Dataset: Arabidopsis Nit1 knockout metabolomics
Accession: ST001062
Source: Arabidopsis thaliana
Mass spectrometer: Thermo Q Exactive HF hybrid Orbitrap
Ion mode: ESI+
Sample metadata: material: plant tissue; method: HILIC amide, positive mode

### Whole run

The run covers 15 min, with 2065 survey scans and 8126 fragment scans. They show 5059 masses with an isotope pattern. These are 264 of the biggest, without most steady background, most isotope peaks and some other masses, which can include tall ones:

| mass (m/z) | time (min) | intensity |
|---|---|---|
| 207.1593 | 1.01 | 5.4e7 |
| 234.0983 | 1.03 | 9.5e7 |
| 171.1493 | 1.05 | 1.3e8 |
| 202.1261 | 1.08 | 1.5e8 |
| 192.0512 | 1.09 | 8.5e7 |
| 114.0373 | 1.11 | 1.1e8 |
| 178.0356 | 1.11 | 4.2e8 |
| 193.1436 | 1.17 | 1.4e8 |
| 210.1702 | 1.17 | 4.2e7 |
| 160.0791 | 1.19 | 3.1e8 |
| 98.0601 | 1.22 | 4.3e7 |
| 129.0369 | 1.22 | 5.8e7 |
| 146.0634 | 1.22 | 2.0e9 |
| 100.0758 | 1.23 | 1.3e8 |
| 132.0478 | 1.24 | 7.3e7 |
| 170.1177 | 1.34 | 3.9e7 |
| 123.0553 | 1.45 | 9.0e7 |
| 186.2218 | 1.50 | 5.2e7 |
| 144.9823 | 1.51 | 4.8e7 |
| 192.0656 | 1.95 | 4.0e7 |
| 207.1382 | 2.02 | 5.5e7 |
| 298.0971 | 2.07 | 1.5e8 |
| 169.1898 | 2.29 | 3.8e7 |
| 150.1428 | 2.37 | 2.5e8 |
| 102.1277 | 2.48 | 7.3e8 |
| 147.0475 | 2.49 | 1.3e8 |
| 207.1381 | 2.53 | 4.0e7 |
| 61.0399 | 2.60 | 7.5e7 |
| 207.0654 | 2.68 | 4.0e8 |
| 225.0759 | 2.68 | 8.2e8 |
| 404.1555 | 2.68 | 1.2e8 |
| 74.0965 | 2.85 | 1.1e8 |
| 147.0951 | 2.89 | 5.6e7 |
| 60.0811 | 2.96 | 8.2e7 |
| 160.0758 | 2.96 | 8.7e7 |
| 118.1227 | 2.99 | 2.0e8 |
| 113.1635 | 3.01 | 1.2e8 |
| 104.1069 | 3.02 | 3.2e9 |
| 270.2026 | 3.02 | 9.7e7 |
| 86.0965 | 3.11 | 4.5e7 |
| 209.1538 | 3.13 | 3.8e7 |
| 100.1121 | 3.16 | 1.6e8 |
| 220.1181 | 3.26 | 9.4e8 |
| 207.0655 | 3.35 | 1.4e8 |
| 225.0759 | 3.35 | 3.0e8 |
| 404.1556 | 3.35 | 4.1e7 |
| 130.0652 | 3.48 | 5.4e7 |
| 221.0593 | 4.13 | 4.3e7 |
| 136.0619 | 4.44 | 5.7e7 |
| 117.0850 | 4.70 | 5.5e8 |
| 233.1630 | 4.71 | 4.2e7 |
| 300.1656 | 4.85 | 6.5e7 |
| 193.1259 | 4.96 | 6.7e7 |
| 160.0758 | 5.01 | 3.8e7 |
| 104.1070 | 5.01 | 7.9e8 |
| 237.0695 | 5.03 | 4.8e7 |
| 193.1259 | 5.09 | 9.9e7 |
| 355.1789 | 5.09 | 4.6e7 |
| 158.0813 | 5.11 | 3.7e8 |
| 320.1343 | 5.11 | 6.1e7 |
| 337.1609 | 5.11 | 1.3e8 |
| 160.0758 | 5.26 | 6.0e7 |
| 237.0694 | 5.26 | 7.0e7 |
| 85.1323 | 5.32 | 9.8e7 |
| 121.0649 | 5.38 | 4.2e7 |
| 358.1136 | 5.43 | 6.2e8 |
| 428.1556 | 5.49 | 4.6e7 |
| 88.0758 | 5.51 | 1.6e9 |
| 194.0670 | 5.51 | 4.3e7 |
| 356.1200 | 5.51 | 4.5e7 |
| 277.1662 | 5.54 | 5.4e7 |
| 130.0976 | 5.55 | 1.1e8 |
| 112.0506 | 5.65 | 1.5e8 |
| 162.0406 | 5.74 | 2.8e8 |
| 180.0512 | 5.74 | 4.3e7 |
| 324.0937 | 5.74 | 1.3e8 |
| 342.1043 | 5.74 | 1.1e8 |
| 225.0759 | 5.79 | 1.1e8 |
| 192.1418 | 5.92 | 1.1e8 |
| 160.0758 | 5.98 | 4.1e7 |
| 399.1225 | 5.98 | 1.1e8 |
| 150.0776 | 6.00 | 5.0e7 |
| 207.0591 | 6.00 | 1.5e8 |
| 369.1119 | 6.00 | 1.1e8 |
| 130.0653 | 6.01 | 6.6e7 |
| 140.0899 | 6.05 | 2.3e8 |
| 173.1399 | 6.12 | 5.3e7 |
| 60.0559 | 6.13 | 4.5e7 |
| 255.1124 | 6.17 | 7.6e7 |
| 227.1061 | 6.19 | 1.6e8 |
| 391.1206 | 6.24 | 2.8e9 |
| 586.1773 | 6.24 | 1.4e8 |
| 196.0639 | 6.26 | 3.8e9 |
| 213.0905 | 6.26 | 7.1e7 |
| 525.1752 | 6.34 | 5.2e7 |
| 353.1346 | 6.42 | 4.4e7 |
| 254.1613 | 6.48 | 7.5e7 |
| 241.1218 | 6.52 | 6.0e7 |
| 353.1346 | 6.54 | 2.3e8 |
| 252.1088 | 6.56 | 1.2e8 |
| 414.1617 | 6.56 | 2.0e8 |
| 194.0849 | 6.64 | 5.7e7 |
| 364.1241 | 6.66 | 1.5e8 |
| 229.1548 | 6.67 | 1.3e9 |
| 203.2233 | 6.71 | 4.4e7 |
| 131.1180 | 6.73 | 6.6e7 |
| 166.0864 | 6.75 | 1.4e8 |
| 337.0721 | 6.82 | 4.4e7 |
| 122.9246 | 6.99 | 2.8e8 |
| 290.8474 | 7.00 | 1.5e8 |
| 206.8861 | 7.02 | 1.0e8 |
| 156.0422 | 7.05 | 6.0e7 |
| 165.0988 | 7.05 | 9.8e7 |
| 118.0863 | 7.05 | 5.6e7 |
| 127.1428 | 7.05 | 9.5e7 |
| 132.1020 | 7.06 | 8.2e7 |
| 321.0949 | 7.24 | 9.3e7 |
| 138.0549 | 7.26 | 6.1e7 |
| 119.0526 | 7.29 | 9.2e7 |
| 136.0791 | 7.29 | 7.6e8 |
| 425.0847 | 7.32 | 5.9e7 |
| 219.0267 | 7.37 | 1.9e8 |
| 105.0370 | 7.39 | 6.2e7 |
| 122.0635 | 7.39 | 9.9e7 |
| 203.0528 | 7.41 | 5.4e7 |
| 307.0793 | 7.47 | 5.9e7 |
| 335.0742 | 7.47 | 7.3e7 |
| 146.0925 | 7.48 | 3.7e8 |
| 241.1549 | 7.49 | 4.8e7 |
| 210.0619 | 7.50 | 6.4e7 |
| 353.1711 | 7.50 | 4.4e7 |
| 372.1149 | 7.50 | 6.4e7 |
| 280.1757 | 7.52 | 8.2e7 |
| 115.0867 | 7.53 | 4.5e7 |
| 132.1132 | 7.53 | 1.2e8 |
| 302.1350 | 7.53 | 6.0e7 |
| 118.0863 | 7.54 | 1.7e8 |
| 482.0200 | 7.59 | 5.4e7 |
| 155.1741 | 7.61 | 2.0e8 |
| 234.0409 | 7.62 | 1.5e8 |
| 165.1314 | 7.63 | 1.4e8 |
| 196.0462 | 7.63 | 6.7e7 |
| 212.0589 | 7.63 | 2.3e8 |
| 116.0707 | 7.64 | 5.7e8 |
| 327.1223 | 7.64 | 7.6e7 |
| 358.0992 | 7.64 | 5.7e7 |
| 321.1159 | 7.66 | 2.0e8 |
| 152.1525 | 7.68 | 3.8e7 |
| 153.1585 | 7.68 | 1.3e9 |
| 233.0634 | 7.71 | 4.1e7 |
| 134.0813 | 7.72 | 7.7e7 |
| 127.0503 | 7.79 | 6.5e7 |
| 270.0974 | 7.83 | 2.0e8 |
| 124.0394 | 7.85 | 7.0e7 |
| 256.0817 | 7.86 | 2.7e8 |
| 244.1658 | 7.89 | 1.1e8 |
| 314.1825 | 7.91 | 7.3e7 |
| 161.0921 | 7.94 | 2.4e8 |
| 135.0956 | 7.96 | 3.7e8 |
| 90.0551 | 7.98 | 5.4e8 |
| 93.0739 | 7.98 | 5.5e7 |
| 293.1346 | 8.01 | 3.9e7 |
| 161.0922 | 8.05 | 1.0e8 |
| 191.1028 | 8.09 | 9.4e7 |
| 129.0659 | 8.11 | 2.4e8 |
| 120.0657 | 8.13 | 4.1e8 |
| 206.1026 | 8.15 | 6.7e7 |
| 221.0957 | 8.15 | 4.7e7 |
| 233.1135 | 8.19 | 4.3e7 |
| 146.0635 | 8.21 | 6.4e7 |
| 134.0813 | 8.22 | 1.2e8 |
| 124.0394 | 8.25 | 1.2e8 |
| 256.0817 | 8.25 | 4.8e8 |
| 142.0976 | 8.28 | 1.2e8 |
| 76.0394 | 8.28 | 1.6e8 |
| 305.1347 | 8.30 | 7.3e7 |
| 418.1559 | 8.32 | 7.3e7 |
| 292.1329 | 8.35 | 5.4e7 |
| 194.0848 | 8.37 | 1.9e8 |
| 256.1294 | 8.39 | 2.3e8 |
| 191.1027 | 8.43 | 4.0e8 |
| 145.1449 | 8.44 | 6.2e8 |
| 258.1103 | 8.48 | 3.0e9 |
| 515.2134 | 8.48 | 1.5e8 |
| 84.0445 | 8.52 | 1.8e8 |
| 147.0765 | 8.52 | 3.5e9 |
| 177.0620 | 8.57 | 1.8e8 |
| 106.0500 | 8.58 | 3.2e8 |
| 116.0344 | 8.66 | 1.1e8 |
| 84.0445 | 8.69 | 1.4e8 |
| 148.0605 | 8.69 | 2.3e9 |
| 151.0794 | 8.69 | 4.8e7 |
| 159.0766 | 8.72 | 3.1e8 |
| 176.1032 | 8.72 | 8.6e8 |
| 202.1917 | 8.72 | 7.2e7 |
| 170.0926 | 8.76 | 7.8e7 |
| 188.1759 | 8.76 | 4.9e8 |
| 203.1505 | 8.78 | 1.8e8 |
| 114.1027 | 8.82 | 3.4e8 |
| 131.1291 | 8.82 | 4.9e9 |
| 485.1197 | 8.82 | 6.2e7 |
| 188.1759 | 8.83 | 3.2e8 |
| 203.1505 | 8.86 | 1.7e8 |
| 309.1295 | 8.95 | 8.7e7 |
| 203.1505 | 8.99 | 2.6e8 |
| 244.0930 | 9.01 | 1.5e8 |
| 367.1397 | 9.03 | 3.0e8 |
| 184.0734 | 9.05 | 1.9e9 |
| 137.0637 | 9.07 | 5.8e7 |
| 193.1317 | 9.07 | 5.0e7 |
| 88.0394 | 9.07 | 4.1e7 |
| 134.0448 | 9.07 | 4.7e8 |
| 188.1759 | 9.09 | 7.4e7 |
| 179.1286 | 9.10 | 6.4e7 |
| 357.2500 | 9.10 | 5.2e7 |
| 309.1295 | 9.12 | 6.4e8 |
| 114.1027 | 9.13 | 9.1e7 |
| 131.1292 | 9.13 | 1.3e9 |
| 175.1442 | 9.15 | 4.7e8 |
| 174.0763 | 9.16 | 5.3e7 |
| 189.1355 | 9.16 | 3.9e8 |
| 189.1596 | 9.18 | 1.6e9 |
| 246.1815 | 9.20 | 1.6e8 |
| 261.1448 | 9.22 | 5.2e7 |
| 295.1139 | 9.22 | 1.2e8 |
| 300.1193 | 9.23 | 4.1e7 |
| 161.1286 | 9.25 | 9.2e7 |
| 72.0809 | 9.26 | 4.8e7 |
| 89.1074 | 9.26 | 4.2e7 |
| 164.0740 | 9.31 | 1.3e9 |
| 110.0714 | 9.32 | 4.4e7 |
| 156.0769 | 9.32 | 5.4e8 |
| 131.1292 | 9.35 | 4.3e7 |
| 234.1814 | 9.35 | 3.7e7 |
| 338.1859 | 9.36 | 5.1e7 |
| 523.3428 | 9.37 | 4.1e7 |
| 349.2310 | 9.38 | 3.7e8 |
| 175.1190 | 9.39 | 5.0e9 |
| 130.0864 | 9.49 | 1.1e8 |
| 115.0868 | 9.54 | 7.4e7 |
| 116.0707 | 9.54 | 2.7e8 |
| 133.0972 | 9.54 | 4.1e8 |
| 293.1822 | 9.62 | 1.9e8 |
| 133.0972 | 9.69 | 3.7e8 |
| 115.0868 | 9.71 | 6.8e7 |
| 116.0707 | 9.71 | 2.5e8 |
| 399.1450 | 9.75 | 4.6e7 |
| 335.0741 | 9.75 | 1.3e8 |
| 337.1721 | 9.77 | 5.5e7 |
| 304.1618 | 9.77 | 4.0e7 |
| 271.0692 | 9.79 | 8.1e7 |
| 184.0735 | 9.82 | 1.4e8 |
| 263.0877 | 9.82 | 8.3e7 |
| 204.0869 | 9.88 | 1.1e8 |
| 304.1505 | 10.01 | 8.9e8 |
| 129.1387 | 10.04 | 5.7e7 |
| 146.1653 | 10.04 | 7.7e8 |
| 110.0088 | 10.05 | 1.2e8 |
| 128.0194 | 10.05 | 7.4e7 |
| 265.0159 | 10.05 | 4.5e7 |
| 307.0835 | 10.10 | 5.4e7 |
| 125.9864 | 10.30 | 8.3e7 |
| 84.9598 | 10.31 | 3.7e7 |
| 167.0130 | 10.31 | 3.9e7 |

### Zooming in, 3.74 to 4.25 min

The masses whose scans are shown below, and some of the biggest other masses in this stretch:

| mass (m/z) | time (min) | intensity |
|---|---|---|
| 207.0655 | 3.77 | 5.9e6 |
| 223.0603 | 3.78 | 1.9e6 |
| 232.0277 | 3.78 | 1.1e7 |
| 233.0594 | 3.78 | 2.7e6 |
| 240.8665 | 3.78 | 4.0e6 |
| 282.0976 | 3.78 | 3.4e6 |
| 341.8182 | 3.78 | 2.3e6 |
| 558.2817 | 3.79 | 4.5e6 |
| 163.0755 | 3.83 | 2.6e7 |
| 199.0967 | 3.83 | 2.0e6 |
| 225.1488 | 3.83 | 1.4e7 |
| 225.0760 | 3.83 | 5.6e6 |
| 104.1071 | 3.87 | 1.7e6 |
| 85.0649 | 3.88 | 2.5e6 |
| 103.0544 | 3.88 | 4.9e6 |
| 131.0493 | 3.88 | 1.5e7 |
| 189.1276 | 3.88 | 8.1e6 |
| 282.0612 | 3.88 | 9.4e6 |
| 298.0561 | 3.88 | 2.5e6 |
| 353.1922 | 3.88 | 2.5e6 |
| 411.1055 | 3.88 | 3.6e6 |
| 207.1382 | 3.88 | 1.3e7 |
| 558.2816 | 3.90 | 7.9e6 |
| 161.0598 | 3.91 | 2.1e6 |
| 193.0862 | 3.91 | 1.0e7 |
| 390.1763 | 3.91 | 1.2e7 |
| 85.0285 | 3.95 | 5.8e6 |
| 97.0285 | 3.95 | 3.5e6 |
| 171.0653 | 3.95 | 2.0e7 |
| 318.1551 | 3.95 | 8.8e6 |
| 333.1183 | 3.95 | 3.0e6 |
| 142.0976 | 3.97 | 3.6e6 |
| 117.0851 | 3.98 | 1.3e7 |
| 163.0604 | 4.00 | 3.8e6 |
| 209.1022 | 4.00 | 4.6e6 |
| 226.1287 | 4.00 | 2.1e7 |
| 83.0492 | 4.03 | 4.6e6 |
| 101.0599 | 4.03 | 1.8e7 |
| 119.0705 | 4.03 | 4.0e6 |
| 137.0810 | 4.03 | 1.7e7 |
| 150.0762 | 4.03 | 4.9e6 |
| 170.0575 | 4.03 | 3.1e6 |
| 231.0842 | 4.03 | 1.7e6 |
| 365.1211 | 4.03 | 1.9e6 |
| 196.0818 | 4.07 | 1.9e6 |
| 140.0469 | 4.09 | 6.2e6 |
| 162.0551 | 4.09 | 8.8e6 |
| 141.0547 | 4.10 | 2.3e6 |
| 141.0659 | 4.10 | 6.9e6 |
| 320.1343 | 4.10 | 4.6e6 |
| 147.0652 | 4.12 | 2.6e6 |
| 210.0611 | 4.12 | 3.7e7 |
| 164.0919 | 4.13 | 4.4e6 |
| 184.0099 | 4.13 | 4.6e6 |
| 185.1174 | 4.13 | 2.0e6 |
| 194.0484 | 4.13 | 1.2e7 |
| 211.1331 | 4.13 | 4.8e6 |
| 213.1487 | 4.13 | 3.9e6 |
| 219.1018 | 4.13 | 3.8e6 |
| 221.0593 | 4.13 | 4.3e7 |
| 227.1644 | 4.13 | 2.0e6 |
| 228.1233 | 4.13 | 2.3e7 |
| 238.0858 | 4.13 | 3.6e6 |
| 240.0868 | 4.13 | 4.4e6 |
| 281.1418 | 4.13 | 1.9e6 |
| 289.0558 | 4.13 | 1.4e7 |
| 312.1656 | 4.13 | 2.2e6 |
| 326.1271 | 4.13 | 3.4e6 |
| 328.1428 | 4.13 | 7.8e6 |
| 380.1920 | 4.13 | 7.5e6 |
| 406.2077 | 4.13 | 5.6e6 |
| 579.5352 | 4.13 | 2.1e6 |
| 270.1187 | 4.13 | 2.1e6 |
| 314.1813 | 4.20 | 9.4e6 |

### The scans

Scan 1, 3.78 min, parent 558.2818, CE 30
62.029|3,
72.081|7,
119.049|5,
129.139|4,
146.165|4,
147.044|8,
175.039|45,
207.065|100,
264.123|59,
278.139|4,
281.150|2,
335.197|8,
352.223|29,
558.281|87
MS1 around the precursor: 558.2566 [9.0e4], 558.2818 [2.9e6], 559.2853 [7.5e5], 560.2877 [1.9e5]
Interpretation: Tentatively N(1),N(8)-bis(sinapoyl)-spermidine, COc1cc(C=CC(=O)NCCCCNCCCNC(=O)C=Cc2cc(OC)c(O)c(OC)c2)cc(OC)c1O or a related isomer (C29H39N3O8, [M+H]+). Estimated probability 0.51.
Chance of each structure for C29H39N3O8 [M+H]+: 0.33 N(1),N(8)-bis(sinapoyl)-spermidine, COc1cc(C=CC(=O)NCCCCNCCCNC(=O)C=Cc2cc(OC)c(O)c(OC)c2)cc(OC)c1O; 0.11 COc1cc(C=CC(=O)NCCCCN(CCCN)C(=O)C=Cc2cc(OC)c(O)c(OC)c2)cc(OC)c1O; 0.09 COc1cc(C=CC(=O)NCCCN(CCCCN)C(=O)C=Cc2cc(OC)c(O)c(OC)c2)cc(OC)c1O; 0.47 something else
Peak formulas, by exact mass: m/z 72.081 C4H10N+; m/z 119.049 C8H7O+; m/z 146.165 C7H20N3+; m/z 147.044 C9H7O2+; m/z 175.039 C10H7O3+; m/z 207.065 C11H11O4+; m/z 264.123 C14H18NO4+; m/z 335.197 C18H27N2O4+; m/z 352.223 C18H30N3O4+; m/z 558.281 precursor

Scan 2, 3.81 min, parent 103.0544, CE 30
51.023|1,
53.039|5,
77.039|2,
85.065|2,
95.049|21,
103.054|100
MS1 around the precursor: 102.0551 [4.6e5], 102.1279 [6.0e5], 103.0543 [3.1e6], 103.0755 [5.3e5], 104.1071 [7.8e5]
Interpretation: Composition C8H7+; not identified further.

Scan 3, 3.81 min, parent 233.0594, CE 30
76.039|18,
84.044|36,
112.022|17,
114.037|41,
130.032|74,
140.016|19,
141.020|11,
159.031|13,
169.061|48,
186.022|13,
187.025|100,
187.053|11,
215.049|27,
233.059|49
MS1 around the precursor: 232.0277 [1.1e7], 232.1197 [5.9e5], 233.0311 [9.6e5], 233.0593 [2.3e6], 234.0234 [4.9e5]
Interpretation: Composition C8H13N2O4S+; not identified further. Estimated probability 0.99.
Peak formulas, by exact mass: m/z 76.039 C2H6NO2+; m/z 84.044 C4H6NO+; m/z 112.022 C5H6NS+; m/z 114.037 C5H8NS+; m/z 130.032 C5H8NOS+; m/z 140.016 C6H6NOS+; m/z 169.061 C7H9N2O3+; m/z 186.022 C7H8NO3S+; m/z 215.049 C8H11N2O3S+; m/z 233.059 precursor

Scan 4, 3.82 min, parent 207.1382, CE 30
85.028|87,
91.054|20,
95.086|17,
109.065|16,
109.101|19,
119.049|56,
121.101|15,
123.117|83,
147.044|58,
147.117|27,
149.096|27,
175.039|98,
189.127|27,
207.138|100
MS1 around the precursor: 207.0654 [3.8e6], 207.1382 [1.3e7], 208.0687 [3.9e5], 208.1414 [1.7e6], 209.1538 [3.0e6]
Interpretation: Composition C13H19O2+; not identified further. Estimated probability 0.97.
Peak formulas, by exact mass: m/z 85.028 C4H5O2+; m/z 91.054 C7H7+; m/z 95.086 C7H11+; m/z 109.065 C7H9O+; m/z 109.101 C8H13+; m/z 119.049 C8H7O+; m/z 121.101 C9H13+; m/z 123.117 C9H15+; m/z 147.117 C11H15+; m/z 149.096 C10H13O+; m/z 189.127 C13H17O+; m/z 207.138 precursor

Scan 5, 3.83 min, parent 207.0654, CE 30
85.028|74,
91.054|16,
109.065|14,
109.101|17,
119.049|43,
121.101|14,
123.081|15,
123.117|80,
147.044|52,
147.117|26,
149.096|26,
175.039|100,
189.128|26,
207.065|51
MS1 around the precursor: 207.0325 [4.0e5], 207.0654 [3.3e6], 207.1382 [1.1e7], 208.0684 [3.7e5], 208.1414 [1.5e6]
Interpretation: [M+H-H2O]+ of C11H12O5; probably Sinapic acid, COc1cc(C=CC(=O)O)cc(OC)c1O or a near isomer. Estimated probability 0.78. The spectrum may be mixed.
Chance of each structure for C11H12O5 [M+H-H2O]+: 0.44 Sinapic acid, COc1cc(C=CC(=O)O)cc(OC)c1O; 0.04 3-hydroxy-1-(4-hydroxy-3,5-dimethoxyphenyl)prop-2-en-1-one, COc1cc(C(=O)C=CO)cc(OC)c1O; 0.52 something else
Peak formulas, by exact mass: m/z 85.028 C4H5O2+; m/z 91.054 C7H7+; m/z 109.065 C7H9O+; m/z 119.049 C8H7O+; m/z 123.081 C8H11O+; m/z 147.044 C9H7O2+; m/z 175.039 C10H7O3+; m/z 207.065 precursor

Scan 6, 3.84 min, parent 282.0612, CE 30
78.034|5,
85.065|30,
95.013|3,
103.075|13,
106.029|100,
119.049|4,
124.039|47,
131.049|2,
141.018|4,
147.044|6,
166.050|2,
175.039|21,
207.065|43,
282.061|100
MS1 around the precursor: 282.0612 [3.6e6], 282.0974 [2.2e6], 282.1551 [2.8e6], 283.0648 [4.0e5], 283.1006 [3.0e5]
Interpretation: Best ion formula, uncertain: C12H12NO7+. Estimated probability 0.82. The spectrum may be mixed.
Chance of each structure for C12H11NO7 [M+H]+: 0.17 O=C1OC(C(O)COC(=O)c2cccnc2)C(O)=C1O; 0.14 O=C1OC(C(O)CO)C(OC(=O)c2cccnc2)=C1O; 0.69 something else
Peak formulas, by exact mass: m/z 78.034 C5H4N+; m/z 106.029 C6H4NO+; m/z 119.049 C8H7O+; m/z 124.039 C6H6NO2+; m/z 141.018 C6H5O4+; m/z 147.044 C9H7O2+; m/z 175.039 C10H7O3+; m/z 207.065 C11H11O4+; m/z 282.061 precursor

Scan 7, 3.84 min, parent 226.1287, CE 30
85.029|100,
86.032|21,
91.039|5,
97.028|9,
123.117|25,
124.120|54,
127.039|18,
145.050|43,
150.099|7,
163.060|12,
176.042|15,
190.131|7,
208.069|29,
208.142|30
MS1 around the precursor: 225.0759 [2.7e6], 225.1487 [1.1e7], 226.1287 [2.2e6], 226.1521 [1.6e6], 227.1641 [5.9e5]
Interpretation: Composition C8H20NO6+; not identified further. A better scan would help confirm this.

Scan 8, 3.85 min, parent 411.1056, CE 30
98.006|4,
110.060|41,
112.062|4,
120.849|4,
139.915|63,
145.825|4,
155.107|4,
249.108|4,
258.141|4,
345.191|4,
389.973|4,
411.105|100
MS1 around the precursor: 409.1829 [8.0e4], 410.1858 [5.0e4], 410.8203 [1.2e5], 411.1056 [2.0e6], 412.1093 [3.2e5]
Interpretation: Composition C17H24KO9+; not identified further. Another ion of the same compound would help confirm this.

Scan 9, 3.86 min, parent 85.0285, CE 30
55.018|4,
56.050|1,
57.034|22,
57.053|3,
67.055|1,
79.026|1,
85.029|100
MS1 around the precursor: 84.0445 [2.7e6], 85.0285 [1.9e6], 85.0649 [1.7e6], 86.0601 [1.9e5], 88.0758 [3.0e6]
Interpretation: Likely formula C4H4O2 ([M+H]+, ion C4H5O2+). Estimated probability 0.79.
Chance of each structure for C4H6O3 [M+H-H2O]+: 0.18 Succinic acid semialdehyde, O=CCCC(=O)O; 0.82 something else
Peak formulas, by exact mass: m/z 55.018 C3H3O+; m/z 57.034 C3H5O+; m/z 85.029 precursor

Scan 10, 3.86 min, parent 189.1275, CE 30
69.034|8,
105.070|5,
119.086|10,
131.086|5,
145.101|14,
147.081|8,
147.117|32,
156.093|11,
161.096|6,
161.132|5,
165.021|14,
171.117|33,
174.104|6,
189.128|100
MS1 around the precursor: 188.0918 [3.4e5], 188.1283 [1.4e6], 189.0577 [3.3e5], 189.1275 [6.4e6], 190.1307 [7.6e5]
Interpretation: Composition C13H17O+; not identified further. Estimated probability 0.99.
Peak formulas, by exact mass: m/z 69.034 C4H5O+; m/z 105.070 C8H9+; m/z 119.086 C9H11+; m/z 131.086 C10H11+; m/z 145.101 C11H13+; m/z 147.081 C10H11O+; m/z 147.117 C11H15+; m/z 156.093 C12H12+•; m/z 161.096 C11H13O+; m/z 161.132 C12H17+; m/z 171.117 C13H15+; m/z 174.104 C12H14O+•; m/z 189.128 precursor

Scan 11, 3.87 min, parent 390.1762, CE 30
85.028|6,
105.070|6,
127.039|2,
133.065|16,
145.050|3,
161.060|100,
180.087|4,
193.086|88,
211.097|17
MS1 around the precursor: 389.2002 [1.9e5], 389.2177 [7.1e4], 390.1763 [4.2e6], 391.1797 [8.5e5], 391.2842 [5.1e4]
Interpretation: Syringin, C17H24O9, [M+NH4]+, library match (level 2). SMILES COc1cc(C=CCO)cc(OC)c1OC1OC(CO)C(O)C(O)C1O A positional isomer or stereoisomer could give the same spectrum.
Peak formulas, by exact mass: m/z 85.028 C4H5O2+; m/z 105.070 C8H9+; m/z 127.039 C6H7O3+; m/z 133.065 C9H9O+; m/z 145.050 C6H9O4+; m/z 161.060 C10H9O2+; m/z 193.086 C11H13O3+; m/z 211.097 C11H15O4+

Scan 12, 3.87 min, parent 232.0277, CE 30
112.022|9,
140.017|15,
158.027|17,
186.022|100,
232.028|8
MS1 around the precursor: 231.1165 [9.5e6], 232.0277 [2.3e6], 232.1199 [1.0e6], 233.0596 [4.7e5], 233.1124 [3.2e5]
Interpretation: Likely formula C8H9NO5S ([M+H]+, ion C8H10NO5S+). Estimated probability 0.99.
Chance of each structure for C8H9NO5S [M+H]+: 0.38 O=C(O)C1CSC2(C(=O)O)CCC(=O)N12; 0.62 something else
Peak formulas, by exact mass: m/z 112.022 C5H6NS+; m/z 140.017 C6H6NOS+; m/z 158.027 C6H8NO2S+; m/z 186.022 C7H8NO3S+; m/z 232.028 precursor

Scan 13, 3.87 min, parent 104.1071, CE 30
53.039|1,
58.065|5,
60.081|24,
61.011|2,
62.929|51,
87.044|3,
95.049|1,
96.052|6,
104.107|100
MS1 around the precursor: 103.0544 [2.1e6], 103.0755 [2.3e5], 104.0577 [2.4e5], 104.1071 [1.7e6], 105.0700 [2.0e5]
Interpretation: Likely Choline, C[N+](C)(C)CCO (C5H14NO, [M]+).

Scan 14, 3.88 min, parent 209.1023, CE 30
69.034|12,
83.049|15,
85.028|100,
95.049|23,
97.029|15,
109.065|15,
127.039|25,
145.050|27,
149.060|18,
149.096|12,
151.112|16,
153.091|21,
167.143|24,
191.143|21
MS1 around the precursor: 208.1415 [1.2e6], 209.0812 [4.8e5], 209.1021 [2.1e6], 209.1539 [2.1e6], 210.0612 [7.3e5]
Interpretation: Appears at about the same time as scan 7, and the two masses fit one molecule, C8H16O6, as [M+NH4]+ there and [M+H]+ here. That would make the ion C8H17O6+.
Chance of each structure for C8H16O6 [M+H]+: 0.43 Eleutheroside C, CCOC1OC(CO)C(O)C(O)C1O; 0.57 something else
Peak formulas, by exact mass: m/z 69.034 C4H5O+; m/z 83.049 C5H7O+; m/z 85.028 C4H5O2+; m/z 95.049 C6H7O+; m/z 97.029 C5H5O2+; m/z 109.065 C7H9O+; m/z 127.039 C6H7O3+; m/z 145.050 C6H9O4+

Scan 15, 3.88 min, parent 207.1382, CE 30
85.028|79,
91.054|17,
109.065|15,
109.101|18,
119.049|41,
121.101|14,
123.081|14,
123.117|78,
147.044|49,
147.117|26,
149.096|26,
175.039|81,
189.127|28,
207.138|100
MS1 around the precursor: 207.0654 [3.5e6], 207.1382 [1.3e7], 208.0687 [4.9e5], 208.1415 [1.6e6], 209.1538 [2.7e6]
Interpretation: Composition C13H19O2+; not identified further. Estimated probability 0.97.
Peak formulas, by exact mass: m/z 85.028 C4H5O2+; m/z 91.054 C7H7+; m/z 109.065 C7H9O+; m/z 109.101 C8H13+; m/z 119.049 C8H7O+; m/z 121.101 C9H13+; m/z 123.081 C8H11O+; m/z 123.117 C9H15+; m/z 147.117 C11H15+; m/z 149.096 C10H13O+; m/z 189.127 C13H17O+; m/z 207.138 precursor

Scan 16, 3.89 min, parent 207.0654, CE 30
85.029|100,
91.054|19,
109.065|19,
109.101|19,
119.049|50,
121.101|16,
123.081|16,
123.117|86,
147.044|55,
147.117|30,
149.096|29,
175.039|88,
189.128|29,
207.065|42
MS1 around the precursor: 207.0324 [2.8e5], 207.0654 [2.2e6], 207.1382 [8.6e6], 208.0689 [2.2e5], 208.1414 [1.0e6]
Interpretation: [M+H-H2O]+ of C11H12O5; probably Sinapic acid, COc1cc(C=CC(=O)O)cc(OC)c1O or a near isomer. Estimated probability 0.78. The spectrum may be mixed.
Chance of each structure for C11H12O5 [M+H-H2O]+: 0.44 Sinapic acid, COc1cc(C=CC(=O)O)cc(OC)c1O; 0.04 3-hydroxy-1-(4-hydroxy-3,5-dimethoxyphenyl)prop-2-en-1-one, COc1cc(C(=O)C=CO)cc(OC)c1O; 0.52 something else
Peak formulas, by exact mass: m/z 85.029 C4H5O2+; m/z 91.054 C7H7+; m/z 109.065 C7H9O+; m/z 119.049 C8H7O+; m/z 123.081 C8H11O+; m/z 147.044 C9H7O2+; m/z 175.039 C10H7O3+; m/z 207.065 precursor

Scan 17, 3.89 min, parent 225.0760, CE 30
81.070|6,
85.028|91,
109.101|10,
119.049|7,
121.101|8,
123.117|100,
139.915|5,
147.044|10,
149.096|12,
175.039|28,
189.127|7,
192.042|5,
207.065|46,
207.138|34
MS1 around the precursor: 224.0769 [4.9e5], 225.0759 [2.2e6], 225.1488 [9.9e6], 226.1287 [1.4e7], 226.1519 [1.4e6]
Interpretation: Composition C11H13O5+; not identified further. Estimated probability 1.00. The spectrum may be mixed.
Peak formulas, by exact mass: m/z 81.070 C6H9+; m/z 85.028 C4H5O2+; m/z 109.101 C8H13+; m/z 119.049 C8H7O+; m/z 147.044 C9H7O2+; m/z 175.039 C10H7O3+; m/z 207.065 C11H11O4+

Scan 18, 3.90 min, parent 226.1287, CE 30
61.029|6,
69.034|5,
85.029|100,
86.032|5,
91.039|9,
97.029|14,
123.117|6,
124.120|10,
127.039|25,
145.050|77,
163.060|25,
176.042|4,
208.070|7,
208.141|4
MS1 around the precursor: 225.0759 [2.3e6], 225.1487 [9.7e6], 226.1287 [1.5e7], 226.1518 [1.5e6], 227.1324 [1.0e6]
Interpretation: Elutes with scan 14, and together they fit one molecule, C8H16O6, as [M+H]+ there and [M+NH4]+ here. Tentatively Eleutheroside C, CCOC1OC(CO)C(O)C(O)C1O or a related isomer (C8H16O6, [M+NH4]+). Estimated probability 0.50.
Peak formulas, by exact mass: m/z 61.029 C2H5O2+; m/z 69.034 C4H5O+; m/z 85.029 C4H5O2+; m/z 91.039 C3H7O3+; m/z 97.029 C5H5O2+; m/z 127.039 C6H7O3+; m/z 145.050 C6H9O4+; m/z 163.060 C6H11O5+

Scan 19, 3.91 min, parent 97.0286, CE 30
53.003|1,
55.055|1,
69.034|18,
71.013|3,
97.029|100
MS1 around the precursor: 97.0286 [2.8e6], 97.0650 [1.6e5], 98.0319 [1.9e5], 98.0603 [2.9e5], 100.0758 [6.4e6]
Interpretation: Likely formula C5H4O2 ([M+H]+, ion C5H5O2+). Estimated probability 0.87.
Chance of each structure for C5H4O2 [M+H]+: 0.07 4-Pyrone, O=c1ccocc1; 0.05 2,5-dioxabicyclo[4.1.0]hepta-1(6),3-diene, C1=COC2=C(C2)O1; 0.88 something else
Peak formulas, by exact mass: m/z 69.034 C4H5O+; m/z 71.013 C3H3O2+; m/z 97.029 precursor

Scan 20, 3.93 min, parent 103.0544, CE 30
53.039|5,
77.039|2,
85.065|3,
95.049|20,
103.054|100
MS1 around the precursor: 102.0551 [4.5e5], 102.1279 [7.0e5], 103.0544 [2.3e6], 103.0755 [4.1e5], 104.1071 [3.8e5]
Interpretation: Composition C8H7+; not identified further.

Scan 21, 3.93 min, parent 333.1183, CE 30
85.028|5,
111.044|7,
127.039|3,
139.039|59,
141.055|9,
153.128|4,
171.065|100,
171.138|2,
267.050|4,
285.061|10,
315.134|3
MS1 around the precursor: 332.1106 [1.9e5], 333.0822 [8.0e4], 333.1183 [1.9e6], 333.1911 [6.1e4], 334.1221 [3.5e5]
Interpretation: Likely formula C14H20O9 ([M+H]+, ion C14H21O9+). Estimated probability 0.99.
Chance of each structure for C14H20O9 [M+H]+: 0.23 Koaburaside, COc1cc(OC2OC(CO)C(O)C(O)C2O)cc(OC)c1O; 0.07 Leonuriside A, COc1cc(O)cc(OC)c1OC1OC(CO)C(O)C(O)C1O; 0.03 COc1ccc(O)c(OC2OC(CO)C(O)C(O)C2O)c1OC; 0.03 COc1cc(OC2OC(CO)C(O)C(O)C2O)cc(O)c1OC; 0.64 something else
Peak formulas, by exact mass: m/z 85.028 C4H5O2+; m/z 111.044 C6H7O2+; m/z 139.039 C7H7O3+; m/z 141.055 C7H9O3+; m/z 171.065 C8H11O4+; m/z 267.050 C12H11O7+; m/z 285.061 C12H13O8+

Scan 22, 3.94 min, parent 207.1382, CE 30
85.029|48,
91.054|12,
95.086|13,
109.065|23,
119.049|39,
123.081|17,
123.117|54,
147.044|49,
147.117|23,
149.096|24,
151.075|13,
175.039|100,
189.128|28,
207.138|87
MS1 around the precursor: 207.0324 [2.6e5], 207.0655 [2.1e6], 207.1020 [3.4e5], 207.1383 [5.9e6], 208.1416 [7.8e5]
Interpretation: Composition C13H19O2+; not identified further. Estimated probability 0.97.
Peak formulas, by exact mass: m/z 85.029 C4H5O2+; m/z 91.054 C7H7+; m/z 95.086 C7H11+; m/z 109.065 C7H9O+; m/z 119.049 C8H7O+; m/z 123.081 C8H11O+; m/z 123.117 C9H15+; m/z 147.117 C11H15+; m/z 149.096 C10H13O+; m/z 151.075 C9H11O2+; m/z 189.128 C13H17O+; m/z 207.138 precursor

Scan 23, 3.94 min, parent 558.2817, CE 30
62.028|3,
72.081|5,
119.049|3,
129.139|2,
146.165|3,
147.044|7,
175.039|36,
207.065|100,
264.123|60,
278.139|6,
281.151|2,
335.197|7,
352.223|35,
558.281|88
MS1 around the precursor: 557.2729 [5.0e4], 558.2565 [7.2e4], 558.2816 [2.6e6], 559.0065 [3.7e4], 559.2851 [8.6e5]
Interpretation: Tentatively N(1),N(8)-bis(sinapoyl)-spermidine, COc1cc(C=CC(=O)NCCCCNCCCNC(=O)C=Cc2cc(OC)c(O)c(OC)c2)cc(OC)c1O or a related isomer (C29H39N3O8, [M+H]+). Estimated probability 0.51.
Chance of each structure for C29H39N3O8 [M+H]+: 0.33 N(1),N(8)-bis(sinapoyl)-spermidine, COc1cc(C=CC(=O)NCCCCNCCCNC(=O)C=Cc2cc(OC)c(O)c(OC)c2)cc(OC)c1O; 0.11 COc1cc(C=CC(=O)NCCCCN(CCCN)C(=O)C=Cc2cc(OC)c(O)c(OC)c2)cc(OC)c1O; 0.09 COc1cc(C=CC(=O)NCCCN(CCCCN)C(=O)C=Cc2cc(OC)c(O)c(OC)c2)cc(OC)c1O; 0.47 something else
Peak formulas, by exact mass: m/z 72.081 C4H10N+; m/z 147.044 C9H7O2+; m/z 175.039 C10H7O3+; m/z 207.065 C11H11O4+; m/z 264.123 C14H18NO4+; m/z 278.139 C15H20NO4+; m/z 335.197 C18H27N2O4+; m/z 352.223 C18H30N3O4+; m/z 558.281 precursor

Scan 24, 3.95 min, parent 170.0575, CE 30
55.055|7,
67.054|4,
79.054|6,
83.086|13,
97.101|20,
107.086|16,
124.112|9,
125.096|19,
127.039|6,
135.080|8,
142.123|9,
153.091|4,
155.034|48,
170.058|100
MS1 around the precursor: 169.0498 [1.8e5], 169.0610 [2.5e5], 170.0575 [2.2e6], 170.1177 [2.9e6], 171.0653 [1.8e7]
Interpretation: Small ions: 155.034 C7H7O4+, 127.039 C6H7O3+, 79.054 C6H7+, 67.054 C5H7+, 55.055 C4H7+. The spectrum may be mixed.

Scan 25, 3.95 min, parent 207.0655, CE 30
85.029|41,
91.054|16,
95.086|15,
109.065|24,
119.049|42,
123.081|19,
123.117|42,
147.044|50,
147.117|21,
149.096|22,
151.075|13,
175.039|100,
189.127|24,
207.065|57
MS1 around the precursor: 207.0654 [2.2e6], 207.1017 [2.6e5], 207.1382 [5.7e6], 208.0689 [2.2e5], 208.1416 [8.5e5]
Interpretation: Likely Sinapic acid, COc1cc(C=CC(=O)O)cc(OC)c1O (C11H12O5, [M+H-H2O]+). Estimated probability 0.76. The spectrum may be mixed.
Chance of each structure for C11H12O5 [M+H-H2O]+: 0.76 Sinapic acid, COc1cc(C=CC(=O)O)cc(OC)c1O; 0.24 something else
Peak formulas, by exact mass: m/z 85.029 C4H5O2+; m/z 91.054 C7H7+ benzyl/tropylium; m/z 109.065 C7H9O+; m/z 119.049 C8H7O+; m/z 123.081 C8H11O+; m/z 147.044 C9H7O2+ coumaroyl acylium; m/z 151.075 C9H11O2+; m/z 175.039 C10H7O3+; m/z 207.065 precursor

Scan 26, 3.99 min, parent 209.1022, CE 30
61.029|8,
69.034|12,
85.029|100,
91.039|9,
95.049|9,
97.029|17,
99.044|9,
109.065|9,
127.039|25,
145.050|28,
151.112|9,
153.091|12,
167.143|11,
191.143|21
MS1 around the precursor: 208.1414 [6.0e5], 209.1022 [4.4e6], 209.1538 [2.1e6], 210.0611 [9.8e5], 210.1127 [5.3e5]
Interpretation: Elutes with scan 18, and together they fit one molecule, C8H16O6, as [M+NH4]+ there and [M+H]+ here. So this ion is probably C8H17O6+.
Chance of each structure for C8H16O6 [M+H]+: 0.43 Eleutheroside C, CCOC1OC(CO)C(O)C(O)C1O; 0.57 something else
Peak formulas, by exact mass: m/z 61.029 C2H5O2+; m/z 69.034 C4H5O+; m/z 85.029 C4H5O2+; m/z 91.039 C3H7O3+; m/z 95.049 C6H7O+; m/z 97.029 C5H5O2+; m/z 99.044 C5H7O2+; m/z 109.065 C7H9O+; m/z 127.039 C6H7O3+; m/z 145.050 C6H9O4+

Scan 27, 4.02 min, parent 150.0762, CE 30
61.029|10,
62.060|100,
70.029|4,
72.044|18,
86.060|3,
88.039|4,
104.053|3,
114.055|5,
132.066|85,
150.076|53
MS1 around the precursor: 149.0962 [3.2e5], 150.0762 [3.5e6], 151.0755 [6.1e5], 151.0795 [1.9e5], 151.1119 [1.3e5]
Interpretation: Likely formula C5H11NO4 ([M+H]+, ion C5H12NO4+). Estimated probability 1.00.
Chance of each structure for C5H11NO4 [M+H]+: 0.29 2-aminoethyl 2,3-dihydroxypropanoate, NCCOC(=O)C(O)CO; 0.08 2,3-dihydroxy-N-(2-hydroxyethyl)propanamide, O=C(NCCO)C(O)CO (in silico); 0.63 something else
Peak formulas, by exact mass: m/z 61.029 C2H5O2+; m/z 62.060 C2H8NO+; m/z 72.044 C3H6NO+; m/z 88.039 C3H6NO2+; m/z 114.055 C5H8NO2+; m/z 132.066 C5H10NO3+; m/z 150.076 precursor

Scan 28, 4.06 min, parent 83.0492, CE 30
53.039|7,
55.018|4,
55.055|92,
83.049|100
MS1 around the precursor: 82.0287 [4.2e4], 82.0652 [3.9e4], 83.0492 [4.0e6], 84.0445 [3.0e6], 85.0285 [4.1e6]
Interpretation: Composition C5H7O+; not identified further. Estimated probability 1.00.
Peak formulas, by exact mass: m/z 53.039 C4H5+; m/z 55.018 C3H3O+; m/z 55.055 C4H7+; m/z 83.049 precursor

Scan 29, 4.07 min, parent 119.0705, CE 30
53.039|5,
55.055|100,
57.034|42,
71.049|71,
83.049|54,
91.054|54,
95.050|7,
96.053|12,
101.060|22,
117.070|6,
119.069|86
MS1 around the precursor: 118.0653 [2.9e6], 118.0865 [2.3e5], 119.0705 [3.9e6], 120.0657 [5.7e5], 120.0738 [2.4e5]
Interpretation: Likely formula C5H10O3 ([M+H]+, ion C5H11O3+). Estimated probability 0.88.
Peak formulas, by exact mass: m/z 53.039 C4H5+; m/z 55.055 C4H7+; m/z 57.034 C3H5O+; m/z 71.049 C4H7O+; m/z 83.049 C5H7O+; m/z 101.060 C5H9O2+; m/z 119.069 precursor

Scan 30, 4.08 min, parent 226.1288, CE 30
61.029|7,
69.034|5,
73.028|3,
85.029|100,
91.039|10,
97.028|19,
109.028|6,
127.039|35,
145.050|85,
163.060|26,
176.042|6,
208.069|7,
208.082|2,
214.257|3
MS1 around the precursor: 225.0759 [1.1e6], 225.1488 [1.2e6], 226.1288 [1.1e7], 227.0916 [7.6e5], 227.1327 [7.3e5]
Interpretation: Comes out with scan 14, and the two masses fit one molecule, C8H16O6, as [M+H]+ there and [M+NH4]+ here. Tentatively Eleutheroside C, CCOC1OC(CO)C(O)C(O)C1O or a related isomer (C8H16O6, [M+NH4]+). Estimated probability 0.62.
Peak formulas, by exact mass: m/z 61.029 C2H5O2+; m/z 69.034 C4H5O+; m/z 85.029 C4H5O2+; m/z 91.039 C3H7O3+; m/z 97.028 C5H5O2+; m/z 109.028 C6H5O2+; m/z 127.039 C6H7O3+; m/z 145.050 C6H9O4+; m/z 163.060 C6H11O5+

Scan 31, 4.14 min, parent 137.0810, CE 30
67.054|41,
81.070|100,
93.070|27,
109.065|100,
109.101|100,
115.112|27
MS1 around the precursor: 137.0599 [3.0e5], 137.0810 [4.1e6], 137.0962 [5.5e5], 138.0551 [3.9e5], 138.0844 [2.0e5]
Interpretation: Composition C5H13O4+; not identified further. A better scan would help confirm this.

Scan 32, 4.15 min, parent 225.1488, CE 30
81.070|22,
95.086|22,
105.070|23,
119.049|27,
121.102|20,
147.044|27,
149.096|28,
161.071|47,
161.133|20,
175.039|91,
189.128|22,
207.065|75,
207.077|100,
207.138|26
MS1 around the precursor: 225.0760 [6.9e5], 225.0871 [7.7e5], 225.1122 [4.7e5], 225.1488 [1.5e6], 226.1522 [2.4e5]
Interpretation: Likely formula C13H20O3 ([M+H]+, ion C13H21O3+). The spectrum may be mixed.

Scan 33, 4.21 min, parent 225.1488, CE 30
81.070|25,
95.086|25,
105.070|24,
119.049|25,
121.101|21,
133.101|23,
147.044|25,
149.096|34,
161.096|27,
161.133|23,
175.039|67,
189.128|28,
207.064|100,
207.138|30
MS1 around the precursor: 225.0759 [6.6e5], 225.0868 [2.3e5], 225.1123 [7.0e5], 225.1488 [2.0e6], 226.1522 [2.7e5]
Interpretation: Composition C13H21O3+; not identified further. Estimated probability 0.99.
Peak formulas, by exact mass: m/z 81.070 C6H9+; m/z 95.086 C7H11+; m/z 105.070 C8H9+; m/z 119.049 C8H7O+; m/z 121.101 C9H13+; m/z 133.101 C10H13+; m/z 149.096 C10H13O+; m/z 161.096 C11H13O+; m/z 161.133 C12H17+; m/z 189.128 C13H17O+; m/z 207.138 C13H19O2+

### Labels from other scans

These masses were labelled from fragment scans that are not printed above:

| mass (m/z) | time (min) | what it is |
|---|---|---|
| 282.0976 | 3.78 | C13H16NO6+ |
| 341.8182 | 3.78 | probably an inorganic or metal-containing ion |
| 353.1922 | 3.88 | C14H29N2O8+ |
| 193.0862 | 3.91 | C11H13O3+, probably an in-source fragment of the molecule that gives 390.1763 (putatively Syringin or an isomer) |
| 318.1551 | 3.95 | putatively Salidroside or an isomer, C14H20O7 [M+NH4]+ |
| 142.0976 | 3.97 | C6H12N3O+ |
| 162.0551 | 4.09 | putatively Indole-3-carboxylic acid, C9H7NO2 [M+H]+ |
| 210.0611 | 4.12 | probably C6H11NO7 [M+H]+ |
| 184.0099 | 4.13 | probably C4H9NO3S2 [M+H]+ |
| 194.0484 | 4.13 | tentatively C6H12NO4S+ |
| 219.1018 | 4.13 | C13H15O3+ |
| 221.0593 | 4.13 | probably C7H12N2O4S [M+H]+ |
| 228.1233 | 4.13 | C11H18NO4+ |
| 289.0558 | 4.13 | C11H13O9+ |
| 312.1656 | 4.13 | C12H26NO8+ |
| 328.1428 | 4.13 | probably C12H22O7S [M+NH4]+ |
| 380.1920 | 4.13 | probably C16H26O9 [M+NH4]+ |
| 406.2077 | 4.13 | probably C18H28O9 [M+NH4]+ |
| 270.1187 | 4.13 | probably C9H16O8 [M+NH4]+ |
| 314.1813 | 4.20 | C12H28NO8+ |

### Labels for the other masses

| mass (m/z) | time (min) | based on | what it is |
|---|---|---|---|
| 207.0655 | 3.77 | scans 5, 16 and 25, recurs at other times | likely Sinapic acid or an isomer, C11H12O5 [M+H-H2O]+ (the spectrum may be mixed) (perhaps background, or a peak's tail) |
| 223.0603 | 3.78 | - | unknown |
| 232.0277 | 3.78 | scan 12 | probably C8H9NO5S [M+H]+ |
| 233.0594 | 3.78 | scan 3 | C8H13N2O4S+ |
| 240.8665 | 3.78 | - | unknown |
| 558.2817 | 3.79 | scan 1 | tentatively N(1),N(8)-bis(sinapoyl)-spermidine or an isomer, C29H39N3O8 [M+H]+ |
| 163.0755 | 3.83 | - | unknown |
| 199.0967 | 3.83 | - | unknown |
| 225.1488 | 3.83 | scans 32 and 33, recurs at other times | probably C13H20O3 [M+H]+ (the spectrum may be mixed) (perhaps background, or a peak's tail) |
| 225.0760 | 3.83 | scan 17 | C11H13O5+ (the spectrum may be mixed) |
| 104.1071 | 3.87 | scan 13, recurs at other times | likely Choline, C5H14NO [M]+ (perhaps background, or a peak's tail) |
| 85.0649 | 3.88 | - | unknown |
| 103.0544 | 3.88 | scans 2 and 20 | probably C8H7+ |
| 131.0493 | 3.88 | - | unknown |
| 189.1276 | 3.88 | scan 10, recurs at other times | C13H17O+ (perhaps background, or a peak's tail) |
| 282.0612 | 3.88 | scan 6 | tentatively C12H12NO7+ (the spectrum may be mixed) |
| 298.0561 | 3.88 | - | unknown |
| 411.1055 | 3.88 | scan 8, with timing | probably [M+K]+ of the molecule that gives 390.1763 (putatively Syringin or an isomer) |
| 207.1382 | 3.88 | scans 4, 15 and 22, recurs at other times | C13H19O2+ (perhaps background, or a peak's tail) |
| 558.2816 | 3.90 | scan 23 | tentatively N(1),N(8)-bis(sinapoyl)-spermidine or an isomer, C29H39N3O8 [M+H]+ |
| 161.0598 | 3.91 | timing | probably an in-source fragment of the molecule that gives 390.1763 (putatively Syringin or an isomer) |
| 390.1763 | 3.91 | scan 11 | putatively Syringin or an isomer, C17H24O9 [M+NH4]+ |
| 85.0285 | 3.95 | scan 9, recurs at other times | probably C4H4O2 [M+H]+ (perhaps background, or a peak's tail) |
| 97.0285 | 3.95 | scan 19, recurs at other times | probably C5H4O2 [M+H]+ (perhaps background, or a peak's tail) |
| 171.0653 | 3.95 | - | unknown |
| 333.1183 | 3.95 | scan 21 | probably C14H20O9 [M+H]+ |
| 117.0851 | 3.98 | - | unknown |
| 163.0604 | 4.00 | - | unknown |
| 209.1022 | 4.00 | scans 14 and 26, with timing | probably [M+H]+ of the molecule that gives 226.1287 (tentatively Eleutheroside C or an isomer) |
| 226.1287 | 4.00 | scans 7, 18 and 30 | tentatively Eleutheroside C or an isomer, C8H16O6 [M+NH4]+ |
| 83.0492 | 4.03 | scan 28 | C5H7O+ |
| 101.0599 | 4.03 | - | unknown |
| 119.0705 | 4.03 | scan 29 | probably C5H10O3 [M+H]+ |
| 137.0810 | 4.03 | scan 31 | probably C5H13O4+ |
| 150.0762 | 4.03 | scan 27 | probably C5H11NO4 [M+H]+ |
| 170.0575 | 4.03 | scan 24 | unknown |
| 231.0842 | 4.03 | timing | probably [M+Na]+ of the molecule that gives 226.1287 (tentatively Eleutheroside C or an isomer) |
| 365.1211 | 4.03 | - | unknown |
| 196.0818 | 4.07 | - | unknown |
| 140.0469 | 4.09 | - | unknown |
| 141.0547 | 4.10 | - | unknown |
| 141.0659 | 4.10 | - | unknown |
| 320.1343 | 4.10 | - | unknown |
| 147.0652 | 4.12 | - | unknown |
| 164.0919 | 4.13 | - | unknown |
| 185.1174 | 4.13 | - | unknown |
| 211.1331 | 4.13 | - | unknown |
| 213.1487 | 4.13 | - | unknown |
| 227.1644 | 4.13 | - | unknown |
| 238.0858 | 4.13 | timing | probably [M+NH4]+ of the molecule that gives 221.0593 (C7H12N2O4S) |
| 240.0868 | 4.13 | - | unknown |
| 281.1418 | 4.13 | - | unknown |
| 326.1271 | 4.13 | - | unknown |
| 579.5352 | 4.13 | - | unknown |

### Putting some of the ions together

- At 3.91 min, 4 masses probably come from one molecule, putatively Syringin or an isomer (C17H24O9): 390.1763 [M+NH4]+, 411.1055 [M+K]+, 161.0598 fragment and 193.0862 fragment.
- At 4.00 min, 3 masses probably come from one molecule, tentatively Eleutheroside C or an isomer (C8H16O6): 226.1287 [M+NH4]+, 209.1022 [M+H]+ and 231.0842 [M+Na]+.
- At 4.13 min, 2 masses probably come from one molecule, C7H12N2O4S: 221.0593 [M+H]+ and 238.0858 [M+NH4]+.